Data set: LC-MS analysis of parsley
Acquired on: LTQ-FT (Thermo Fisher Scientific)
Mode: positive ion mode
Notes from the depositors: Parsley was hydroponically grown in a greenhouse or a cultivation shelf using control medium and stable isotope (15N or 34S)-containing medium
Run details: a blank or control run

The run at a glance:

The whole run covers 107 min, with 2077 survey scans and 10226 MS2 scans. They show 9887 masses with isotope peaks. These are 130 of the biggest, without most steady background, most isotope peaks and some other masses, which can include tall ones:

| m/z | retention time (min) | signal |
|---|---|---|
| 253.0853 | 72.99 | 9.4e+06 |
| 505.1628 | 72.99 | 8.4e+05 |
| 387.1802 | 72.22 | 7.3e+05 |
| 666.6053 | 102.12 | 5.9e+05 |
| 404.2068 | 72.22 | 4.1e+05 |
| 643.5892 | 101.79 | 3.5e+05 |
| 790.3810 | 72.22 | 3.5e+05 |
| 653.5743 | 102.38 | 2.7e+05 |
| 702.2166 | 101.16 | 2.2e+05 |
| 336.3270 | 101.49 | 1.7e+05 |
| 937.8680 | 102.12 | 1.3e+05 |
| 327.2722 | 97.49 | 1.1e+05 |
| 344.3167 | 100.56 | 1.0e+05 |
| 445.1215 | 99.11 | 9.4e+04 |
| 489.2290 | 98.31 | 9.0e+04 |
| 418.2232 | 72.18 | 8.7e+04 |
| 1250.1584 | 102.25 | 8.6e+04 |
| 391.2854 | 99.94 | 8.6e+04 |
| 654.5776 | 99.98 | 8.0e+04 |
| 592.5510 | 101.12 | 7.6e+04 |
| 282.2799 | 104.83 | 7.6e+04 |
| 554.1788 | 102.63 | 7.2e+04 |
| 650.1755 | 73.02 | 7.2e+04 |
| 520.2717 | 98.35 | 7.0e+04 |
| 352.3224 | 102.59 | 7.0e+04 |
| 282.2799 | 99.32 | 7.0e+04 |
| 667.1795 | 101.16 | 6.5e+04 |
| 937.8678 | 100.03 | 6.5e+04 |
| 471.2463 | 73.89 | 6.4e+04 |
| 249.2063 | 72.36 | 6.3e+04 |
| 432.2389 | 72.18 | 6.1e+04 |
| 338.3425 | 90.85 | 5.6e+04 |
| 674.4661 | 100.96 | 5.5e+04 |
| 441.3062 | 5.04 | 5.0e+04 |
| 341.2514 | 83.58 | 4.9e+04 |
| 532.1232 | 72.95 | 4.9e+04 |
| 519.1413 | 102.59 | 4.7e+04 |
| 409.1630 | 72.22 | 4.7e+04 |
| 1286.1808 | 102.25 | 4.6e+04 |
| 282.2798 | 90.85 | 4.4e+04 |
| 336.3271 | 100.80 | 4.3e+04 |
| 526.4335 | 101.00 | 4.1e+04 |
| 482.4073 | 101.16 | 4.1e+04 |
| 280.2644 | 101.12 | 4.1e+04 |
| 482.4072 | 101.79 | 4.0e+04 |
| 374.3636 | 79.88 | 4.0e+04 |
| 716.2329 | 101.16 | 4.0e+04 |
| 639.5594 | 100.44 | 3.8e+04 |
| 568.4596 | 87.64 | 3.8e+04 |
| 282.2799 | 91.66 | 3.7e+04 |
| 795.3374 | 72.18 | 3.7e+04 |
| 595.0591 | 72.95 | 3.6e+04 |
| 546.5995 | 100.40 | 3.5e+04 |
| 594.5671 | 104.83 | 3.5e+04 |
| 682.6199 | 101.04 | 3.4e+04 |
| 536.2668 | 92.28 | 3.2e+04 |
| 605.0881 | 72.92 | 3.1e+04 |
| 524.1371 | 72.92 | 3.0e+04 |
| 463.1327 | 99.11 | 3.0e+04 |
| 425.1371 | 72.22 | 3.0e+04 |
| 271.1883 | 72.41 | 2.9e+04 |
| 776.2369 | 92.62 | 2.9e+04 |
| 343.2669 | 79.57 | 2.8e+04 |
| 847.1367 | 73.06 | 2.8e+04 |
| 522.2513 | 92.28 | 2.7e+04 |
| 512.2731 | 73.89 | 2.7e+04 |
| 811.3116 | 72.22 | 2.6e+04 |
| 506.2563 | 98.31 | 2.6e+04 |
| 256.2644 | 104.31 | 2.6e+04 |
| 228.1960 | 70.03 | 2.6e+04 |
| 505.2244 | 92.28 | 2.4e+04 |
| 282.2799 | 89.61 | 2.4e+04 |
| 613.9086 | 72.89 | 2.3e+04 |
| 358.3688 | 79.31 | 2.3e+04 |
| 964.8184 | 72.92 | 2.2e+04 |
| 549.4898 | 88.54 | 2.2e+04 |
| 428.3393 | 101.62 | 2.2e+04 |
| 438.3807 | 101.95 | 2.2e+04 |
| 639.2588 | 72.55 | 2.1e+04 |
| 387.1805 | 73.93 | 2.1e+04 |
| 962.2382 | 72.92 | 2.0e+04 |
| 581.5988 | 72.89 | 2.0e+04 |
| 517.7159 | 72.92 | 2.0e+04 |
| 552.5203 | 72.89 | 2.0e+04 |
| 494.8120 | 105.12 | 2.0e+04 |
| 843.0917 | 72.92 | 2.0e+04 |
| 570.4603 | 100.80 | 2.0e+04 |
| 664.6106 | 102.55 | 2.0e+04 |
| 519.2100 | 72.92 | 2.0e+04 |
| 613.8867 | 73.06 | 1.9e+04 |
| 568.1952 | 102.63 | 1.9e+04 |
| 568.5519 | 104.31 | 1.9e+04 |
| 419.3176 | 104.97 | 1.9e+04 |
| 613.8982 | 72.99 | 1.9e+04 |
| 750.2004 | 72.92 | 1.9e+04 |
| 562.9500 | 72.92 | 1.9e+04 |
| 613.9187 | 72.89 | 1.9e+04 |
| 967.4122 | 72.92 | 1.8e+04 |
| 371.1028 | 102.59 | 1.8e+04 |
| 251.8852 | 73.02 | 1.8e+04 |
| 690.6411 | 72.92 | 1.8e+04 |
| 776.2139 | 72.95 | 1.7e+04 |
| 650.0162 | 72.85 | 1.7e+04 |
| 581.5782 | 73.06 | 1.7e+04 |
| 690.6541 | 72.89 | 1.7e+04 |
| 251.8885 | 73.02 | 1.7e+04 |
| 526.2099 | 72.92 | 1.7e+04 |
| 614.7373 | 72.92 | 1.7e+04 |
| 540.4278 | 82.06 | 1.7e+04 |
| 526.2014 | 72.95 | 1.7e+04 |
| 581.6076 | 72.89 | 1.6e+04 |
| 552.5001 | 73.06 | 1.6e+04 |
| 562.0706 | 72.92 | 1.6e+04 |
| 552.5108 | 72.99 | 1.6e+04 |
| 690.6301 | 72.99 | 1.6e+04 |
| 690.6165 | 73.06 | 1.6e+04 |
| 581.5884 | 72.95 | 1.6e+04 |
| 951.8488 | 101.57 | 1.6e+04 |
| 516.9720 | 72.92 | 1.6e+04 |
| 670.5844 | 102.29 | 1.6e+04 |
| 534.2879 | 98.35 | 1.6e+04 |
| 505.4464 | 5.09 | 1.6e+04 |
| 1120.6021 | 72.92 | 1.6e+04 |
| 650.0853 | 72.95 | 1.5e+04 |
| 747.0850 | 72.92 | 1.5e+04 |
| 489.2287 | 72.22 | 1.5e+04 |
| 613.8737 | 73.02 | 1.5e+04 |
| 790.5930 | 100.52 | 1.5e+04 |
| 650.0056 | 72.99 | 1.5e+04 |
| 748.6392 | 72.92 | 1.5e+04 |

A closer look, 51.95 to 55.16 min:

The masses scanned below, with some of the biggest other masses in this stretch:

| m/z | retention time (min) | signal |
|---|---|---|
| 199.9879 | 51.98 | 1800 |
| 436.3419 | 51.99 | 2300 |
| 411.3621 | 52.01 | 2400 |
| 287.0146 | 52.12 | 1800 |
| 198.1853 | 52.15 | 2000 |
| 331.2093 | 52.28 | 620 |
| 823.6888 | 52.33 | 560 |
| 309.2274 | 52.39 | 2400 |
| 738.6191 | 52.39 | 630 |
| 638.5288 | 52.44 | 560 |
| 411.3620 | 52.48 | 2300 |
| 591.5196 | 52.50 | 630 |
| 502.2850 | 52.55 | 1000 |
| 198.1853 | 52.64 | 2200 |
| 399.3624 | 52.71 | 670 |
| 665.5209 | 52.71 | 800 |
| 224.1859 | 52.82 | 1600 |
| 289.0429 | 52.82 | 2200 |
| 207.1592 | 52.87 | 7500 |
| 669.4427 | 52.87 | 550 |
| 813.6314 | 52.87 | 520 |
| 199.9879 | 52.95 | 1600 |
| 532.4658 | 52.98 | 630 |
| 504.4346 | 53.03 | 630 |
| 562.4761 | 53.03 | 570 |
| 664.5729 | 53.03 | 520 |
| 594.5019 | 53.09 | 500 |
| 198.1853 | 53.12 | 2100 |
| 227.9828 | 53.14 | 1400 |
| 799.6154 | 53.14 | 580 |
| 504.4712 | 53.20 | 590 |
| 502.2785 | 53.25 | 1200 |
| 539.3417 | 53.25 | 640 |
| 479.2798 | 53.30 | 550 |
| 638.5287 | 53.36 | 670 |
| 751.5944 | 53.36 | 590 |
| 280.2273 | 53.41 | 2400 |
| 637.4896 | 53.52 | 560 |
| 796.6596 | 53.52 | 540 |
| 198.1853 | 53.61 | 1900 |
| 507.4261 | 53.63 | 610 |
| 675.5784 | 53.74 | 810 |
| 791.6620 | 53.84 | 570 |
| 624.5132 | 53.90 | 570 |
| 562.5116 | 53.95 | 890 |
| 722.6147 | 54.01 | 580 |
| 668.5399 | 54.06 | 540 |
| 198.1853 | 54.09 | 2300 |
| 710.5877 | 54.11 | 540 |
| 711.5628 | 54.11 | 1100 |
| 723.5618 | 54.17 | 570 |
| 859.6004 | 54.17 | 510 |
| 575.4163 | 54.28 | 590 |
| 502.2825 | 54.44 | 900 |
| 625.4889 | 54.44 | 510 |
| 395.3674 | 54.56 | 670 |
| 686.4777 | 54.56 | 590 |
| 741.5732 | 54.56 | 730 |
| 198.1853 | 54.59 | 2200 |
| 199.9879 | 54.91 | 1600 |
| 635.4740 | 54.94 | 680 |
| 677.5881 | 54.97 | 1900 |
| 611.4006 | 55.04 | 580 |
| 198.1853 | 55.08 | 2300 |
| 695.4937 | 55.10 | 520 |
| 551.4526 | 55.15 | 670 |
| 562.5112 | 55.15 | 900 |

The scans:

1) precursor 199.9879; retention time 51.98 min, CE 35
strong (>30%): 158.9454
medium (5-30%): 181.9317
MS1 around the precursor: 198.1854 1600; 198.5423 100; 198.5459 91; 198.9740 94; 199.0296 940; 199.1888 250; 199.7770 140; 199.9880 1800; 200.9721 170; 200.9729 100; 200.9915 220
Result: Likely inorganic or metal-containing ion. (p = 0.65)

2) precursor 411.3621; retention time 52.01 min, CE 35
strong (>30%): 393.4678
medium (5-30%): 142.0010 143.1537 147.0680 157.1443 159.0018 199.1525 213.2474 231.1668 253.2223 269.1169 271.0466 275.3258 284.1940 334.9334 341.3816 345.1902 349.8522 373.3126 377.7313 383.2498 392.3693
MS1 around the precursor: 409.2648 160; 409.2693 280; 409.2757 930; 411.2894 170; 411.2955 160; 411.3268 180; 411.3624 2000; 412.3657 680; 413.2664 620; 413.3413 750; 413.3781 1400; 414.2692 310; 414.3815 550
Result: No confident match or formula.

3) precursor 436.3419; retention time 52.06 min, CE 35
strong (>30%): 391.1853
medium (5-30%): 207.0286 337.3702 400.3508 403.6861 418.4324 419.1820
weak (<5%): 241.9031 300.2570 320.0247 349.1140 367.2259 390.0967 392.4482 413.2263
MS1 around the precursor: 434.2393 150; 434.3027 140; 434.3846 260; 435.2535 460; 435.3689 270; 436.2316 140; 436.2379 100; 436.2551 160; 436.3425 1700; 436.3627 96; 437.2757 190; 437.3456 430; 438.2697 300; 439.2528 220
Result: Best ion formula, uncertain: C26H46NO4+. Much of the strong signal is not assigned to this ion.

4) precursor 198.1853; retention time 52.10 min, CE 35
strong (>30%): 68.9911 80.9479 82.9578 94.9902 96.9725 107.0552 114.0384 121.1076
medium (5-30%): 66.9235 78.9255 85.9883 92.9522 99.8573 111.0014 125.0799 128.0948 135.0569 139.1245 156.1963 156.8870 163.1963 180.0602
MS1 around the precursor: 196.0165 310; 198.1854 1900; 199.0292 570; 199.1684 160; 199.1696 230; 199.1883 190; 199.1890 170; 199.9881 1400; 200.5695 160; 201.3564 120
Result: Best ion formula, uncertain: C12H24NO+. Much of the strong signal is not assigned to this ion.

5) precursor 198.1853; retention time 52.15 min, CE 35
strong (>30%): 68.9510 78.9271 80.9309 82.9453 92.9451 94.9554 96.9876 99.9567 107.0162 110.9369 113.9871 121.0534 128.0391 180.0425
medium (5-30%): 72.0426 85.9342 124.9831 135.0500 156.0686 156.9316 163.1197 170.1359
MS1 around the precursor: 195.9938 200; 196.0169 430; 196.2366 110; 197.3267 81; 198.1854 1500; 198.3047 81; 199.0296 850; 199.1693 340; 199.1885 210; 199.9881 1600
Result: Best ion formula, uncertain: C12H24NO+. Much of the strong signal is not assigned to this ion.

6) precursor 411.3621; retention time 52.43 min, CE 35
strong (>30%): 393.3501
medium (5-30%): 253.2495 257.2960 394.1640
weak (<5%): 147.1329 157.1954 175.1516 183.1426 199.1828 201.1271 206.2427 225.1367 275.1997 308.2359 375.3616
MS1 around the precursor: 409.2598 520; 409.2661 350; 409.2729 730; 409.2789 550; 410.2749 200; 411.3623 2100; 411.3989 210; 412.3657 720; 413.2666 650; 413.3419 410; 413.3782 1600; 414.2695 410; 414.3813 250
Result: Best ion formula, uncertain: C29H47O+. (p = 0.66).
Annotated peaks: 157.1954 C11H25+; 201.1271 C14H17O+; 393.3501 C29H45+ loss of H2O
Possible structures for C29H46O [M+H]+ (probability): 4,4-Dimethylcholesta-8,14,24-trienol, CC(C)=CCCC(C)C1CC=C2C3=C(CCC21C)C1(C)CCC(O)C(C)(C)C1CC3, p=0.24; not listed, p=0.76

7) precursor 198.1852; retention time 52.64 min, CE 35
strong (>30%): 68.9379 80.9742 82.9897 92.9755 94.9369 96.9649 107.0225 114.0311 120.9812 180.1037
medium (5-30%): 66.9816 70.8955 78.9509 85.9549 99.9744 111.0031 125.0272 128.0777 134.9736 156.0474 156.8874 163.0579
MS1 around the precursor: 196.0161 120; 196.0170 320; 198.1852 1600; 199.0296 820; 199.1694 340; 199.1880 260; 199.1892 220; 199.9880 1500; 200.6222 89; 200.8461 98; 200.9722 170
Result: Best ion formula, uncertain: C12H24NO+. Much of the strong signal is not assigned to this ion.

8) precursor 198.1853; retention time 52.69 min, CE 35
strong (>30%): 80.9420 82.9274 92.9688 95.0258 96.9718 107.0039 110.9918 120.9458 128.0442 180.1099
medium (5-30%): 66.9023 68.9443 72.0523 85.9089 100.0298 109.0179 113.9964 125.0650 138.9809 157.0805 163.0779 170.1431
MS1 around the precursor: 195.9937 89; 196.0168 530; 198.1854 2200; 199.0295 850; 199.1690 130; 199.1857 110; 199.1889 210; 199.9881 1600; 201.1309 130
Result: Best ion formula, uncertain: C12H24NO+. Much of the strong signal is not assigned to this ion.

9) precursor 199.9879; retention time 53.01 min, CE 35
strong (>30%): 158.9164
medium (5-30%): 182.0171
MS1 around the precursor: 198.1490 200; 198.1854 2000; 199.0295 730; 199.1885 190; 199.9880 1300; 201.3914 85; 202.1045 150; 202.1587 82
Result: Likely inorganic or metal-containing ion. (p = 0.65)

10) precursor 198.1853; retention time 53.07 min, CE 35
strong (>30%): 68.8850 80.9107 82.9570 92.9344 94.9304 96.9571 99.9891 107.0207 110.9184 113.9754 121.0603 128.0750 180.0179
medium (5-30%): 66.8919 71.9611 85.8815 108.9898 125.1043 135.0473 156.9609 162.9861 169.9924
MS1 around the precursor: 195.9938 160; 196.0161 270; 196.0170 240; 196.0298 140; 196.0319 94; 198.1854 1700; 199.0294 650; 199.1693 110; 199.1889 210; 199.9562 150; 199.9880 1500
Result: Best ion formula, uncertain: C12H24NO+. Much of the strong signal is not assigned to this ion.

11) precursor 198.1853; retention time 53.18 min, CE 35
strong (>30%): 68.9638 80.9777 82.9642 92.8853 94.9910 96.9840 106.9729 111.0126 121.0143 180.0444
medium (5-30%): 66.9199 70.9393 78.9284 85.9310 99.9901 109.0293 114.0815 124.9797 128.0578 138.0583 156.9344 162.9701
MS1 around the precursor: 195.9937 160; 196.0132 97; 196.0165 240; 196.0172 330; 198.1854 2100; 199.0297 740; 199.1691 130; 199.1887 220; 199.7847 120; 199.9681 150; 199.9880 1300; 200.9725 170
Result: Best ion formula, uncertain: C12H24NO+. Much of the strong signal is not assigned to this ion.

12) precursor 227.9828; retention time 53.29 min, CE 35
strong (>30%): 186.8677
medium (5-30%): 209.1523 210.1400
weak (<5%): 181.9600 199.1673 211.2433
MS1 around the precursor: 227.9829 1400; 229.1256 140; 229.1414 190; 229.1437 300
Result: Likely inorganic or metal-containing ion. (p = 0.65)

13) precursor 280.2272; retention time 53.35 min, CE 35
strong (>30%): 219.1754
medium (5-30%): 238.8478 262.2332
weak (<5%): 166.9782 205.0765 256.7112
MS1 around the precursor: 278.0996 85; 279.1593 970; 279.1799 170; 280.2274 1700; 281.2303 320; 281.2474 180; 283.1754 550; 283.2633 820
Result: Best ion formula, uncertain: C17H30NO2+. (p = 0.82).
Annotated peaks: 219.1754 C15H23O+ loss of C2H7NO
Possible structures for C17H29NO2 [M+H]+ (probability): 2,6-ditert-butyl-4-[(2-hydroxyethylamino)methyl]phenol, CC(C)(C)c1cc(CNCCO)cc(C(C)(C)C)c1O, p=0.14; not listed, p=0.86

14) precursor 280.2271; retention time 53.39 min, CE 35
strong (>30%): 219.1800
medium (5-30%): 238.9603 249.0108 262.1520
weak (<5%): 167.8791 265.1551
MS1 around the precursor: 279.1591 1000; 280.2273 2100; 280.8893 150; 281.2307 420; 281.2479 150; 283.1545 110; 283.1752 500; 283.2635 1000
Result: Best ion formula, uncertain: C17H30NO2+. A better scan would help confirm this. Much of the strong signal is not assigned to this ion.

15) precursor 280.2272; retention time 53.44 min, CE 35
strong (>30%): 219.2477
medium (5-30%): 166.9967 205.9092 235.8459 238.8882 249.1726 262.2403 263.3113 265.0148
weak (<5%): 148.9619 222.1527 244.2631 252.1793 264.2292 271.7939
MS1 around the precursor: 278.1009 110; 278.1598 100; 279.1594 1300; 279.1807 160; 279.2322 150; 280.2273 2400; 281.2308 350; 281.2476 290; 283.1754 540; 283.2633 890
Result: Best ion formula, uncertain: C17H30NO2+. A better scan would help confirm this. Much of the strong signal is not assigned to this ion.

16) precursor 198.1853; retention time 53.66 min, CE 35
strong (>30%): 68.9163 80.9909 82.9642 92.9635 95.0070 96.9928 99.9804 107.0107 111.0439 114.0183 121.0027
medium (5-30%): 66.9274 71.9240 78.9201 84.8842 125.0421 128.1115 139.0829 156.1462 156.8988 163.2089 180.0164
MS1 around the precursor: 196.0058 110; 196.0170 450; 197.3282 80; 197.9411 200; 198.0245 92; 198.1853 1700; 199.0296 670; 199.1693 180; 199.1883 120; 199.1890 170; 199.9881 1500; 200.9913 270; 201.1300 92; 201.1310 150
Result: Best ion formula, uncertain: C12H24NO+. Much of the strong signal is not assigned to this ion.

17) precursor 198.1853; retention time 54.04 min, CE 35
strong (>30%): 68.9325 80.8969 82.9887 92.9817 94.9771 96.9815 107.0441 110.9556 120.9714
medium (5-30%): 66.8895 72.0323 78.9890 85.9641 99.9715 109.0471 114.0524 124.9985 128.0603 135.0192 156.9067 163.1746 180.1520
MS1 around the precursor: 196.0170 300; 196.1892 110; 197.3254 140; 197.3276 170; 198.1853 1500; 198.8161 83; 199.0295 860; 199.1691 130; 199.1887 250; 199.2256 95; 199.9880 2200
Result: Best ion formula, uncertain: C12H24NO+. Much of the strong signal is not assigned to this ion.

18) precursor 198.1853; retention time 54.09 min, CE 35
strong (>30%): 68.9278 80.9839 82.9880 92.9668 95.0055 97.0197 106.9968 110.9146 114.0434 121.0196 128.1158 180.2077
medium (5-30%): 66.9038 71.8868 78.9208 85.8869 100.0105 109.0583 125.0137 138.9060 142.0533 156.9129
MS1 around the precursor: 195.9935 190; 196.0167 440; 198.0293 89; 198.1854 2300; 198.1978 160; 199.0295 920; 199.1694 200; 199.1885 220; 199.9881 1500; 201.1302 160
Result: Best ion formula, uncertain: C12H24NO+. A better scan would help confirm this. Much of the strong signal is not assigned to this ion.

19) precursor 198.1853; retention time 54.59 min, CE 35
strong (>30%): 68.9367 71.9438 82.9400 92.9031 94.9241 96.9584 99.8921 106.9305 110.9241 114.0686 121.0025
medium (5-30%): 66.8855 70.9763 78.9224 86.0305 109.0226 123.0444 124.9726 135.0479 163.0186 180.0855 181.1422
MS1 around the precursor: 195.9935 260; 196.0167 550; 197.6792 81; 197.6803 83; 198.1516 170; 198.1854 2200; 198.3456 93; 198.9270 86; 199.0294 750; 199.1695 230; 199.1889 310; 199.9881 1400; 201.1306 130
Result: Best ion formula, uncertain: C12H24NO+. Much of the strong signal is not assigned to this ion.

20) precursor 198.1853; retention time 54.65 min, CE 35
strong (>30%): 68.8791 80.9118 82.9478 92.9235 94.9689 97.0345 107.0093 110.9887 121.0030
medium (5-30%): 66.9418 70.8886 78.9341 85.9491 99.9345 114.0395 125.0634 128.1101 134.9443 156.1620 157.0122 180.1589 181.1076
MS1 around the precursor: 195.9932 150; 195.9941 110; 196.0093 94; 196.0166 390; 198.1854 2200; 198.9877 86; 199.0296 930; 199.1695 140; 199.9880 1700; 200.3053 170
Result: Best ion formula, uncertain: C12H24NO+. Much of the strong signal is not assigned to this ion.

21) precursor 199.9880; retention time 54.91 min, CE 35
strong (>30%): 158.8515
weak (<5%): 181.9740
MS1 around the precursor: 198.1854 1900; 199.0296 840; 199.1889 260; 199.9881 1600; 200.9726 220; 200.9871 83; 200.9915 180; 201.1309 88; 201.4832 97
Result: Likely inorganic or metal-containing ion. (p = 0.65)

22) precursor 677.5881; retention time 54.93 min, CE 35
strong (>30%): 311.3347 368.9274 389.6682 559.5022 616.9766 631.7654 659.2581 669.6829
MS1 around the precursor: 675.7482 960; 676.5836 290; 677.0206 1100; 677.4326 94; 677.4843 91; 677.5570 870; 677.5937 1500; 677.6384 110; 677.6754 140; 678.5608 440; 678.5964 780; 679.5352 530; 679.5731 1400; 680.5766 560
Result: Likely inorganic or metal-containing ion. (p = 0.65) The spectrum may be mixed.

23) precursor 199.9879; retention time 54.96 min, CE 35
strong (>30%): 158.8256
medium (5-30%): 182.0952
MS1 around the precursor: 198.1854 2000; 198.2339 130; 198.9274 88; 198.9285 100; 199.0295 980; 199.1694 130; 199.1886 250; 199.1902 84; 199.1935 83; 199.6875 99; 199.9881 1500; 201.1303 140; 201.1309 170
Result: Likely inorganic or metal-containing ion. A better scan would help confirm this. (p = 0.78)

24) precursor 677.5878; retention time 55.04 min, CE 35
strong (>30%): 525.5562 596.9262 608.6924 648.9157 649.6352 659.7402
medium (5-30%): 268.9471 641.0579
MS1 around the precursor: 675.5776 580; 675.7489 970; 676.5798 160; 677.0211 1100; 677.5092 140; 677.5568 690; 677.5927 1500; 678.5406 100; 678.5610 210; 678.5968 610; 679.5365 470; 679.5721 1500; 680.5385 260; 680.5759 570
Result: Likely inorganic or metal-containing ion. (p = 0.65) The spectrum may be mixed.

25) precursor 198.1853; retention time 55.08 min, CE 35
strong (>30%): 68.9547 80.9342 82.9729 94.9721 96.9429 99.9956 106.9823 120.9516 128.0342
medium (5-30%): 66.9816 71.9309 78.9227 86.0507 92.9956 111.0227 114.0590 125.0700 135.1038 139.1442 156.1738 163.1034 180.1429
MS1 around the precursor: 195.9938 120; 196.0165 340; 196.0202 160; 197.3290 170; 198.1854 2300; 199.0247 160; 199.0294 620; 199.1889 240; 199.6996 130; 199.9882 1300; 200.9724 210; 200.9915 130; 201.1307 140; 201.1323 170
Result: Precursor loses C2H2O to 156.1738.

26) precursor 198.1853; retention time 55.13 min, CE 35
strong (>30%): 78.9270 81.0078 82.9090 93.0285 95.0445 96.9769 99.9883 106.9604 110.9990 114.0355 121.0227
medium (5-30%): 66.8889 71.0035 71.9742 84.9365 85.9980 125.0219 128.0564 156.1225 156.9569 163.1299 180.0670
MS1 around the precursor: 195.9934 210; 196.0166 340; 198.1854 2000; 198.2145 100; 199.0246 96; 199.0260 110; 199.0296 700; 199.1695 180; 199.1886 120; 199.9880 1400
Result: Best ion formula, uncertain: C12H24NO+. Much of the strong signal is not assigned to this ion.

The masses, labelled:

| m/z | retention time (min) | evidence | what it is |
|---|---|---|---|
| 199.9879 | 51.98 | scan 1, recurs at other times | probably an inorganic or metal-containing ion (perhaps background, or a peak's tail) |
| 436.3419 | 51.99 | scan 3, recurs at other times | tentatively C26H46NO4+ (the spectrum may be mixed) (perhaps background, or a peak's tail) |
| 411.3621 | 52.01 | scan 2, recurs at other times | unknown (perhaps background, or a peak's tail) |
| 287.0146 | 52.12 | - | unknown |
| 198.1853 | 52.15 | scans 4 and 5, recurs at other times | tentatively C12H24NO+ (the spectrum may be mixed) (perhaps background, or a peak's tail) |
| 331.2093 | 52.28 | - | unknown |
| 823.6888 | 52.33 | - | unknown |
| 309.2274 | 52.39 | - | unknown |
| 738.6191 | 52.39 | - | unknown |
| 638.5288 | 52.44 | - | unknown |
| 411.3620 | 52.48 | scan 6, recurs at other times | tentatively C29H47O+ (perhaps background, or a peak's tail) |
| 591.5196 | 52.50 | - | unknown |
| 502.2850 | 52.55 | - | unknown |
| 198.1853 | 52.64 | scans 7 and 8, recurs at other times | tentatively C12H24NO+ (the spectrum may be mixed) (perhaps background, or a peak's tail) |
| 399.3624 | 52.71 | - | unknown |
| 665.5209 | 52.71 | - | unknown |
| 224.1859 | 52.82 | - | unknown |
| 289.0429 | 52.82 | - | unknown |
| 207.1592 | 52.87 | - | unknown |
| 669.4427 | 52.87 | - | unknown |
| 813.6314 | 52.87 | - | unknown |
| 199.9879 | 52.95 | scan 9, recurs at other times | probably an inorganic or metal-containing ion (perhaps background, or a peak's tail) |
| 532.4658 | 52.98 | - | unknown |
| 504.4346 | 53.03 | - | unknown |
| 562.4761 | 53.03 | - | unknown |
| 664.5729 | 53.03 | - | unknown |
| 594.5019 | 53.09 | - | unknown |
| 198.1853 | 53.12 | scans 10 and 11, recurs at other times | tentatively C12H24NO+ (the spectrum may be mixed) (perhaps background, or a peak's tail) |
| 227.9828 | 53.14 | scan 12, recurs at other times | probably an inorganic or metal-containing ion (perhaps background, or a peak's tail) |
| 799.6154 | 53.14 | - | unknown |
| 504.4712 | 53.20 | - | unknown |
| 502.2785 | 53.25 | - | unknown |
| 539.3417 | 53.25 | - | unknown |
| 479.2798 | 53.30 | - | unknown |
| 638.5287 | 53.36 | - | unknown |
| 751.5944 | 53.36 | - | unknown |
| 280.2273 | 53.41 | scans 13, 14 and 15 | tentatively C17H30NO2+ |
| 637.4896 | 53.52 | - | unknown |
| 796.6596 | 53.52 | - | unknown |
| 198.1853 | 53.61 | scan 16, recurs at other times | tentatively C12H24NO+ (the spectrum may be mixed) (perhaps background, or a peak's tail) |
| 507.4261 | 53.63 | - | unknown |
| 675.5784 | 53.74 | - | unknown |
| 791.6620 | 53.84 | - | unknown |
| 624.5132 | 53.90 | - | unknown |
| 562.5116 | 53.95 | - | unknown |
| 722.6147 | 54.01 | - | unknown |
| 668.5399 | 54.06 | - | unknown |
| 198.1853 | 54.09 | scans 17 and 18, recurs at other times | tentatively C12H24NO+ (the spectrum may be mixed) (perhaps background, or a peak's tail) |
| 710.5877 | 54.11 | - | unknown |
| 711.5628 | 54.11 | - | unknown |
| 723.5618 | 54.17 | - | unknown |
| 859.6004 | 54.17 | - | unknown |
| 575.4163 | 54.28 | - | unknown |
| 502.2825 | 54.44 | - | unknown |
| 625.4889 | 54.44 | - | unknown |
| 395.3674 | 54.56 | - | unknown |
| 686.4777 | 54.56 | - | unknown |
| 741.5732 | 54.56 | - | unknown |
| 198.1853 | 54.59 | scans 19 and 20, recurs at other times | tentatively C12H24NO+ (the spectrum may be mixed) (perhaps background, or a peak's tail) |
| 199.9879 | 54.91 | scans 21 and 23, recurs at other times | probably an inorganic or metal-containing ion (perhaps background, or a peak's tail) |
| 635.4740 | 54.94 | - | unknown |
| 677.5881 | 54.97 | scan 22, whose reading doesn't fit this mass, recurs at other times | unknown (perhaps background, or a peak's tail) |
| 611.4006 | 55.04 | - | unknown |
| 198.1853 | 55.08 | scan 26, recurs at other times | tentatively C12H24NO+ (the spectrum may be mixed) (perhaps background, or a peak's tail) |
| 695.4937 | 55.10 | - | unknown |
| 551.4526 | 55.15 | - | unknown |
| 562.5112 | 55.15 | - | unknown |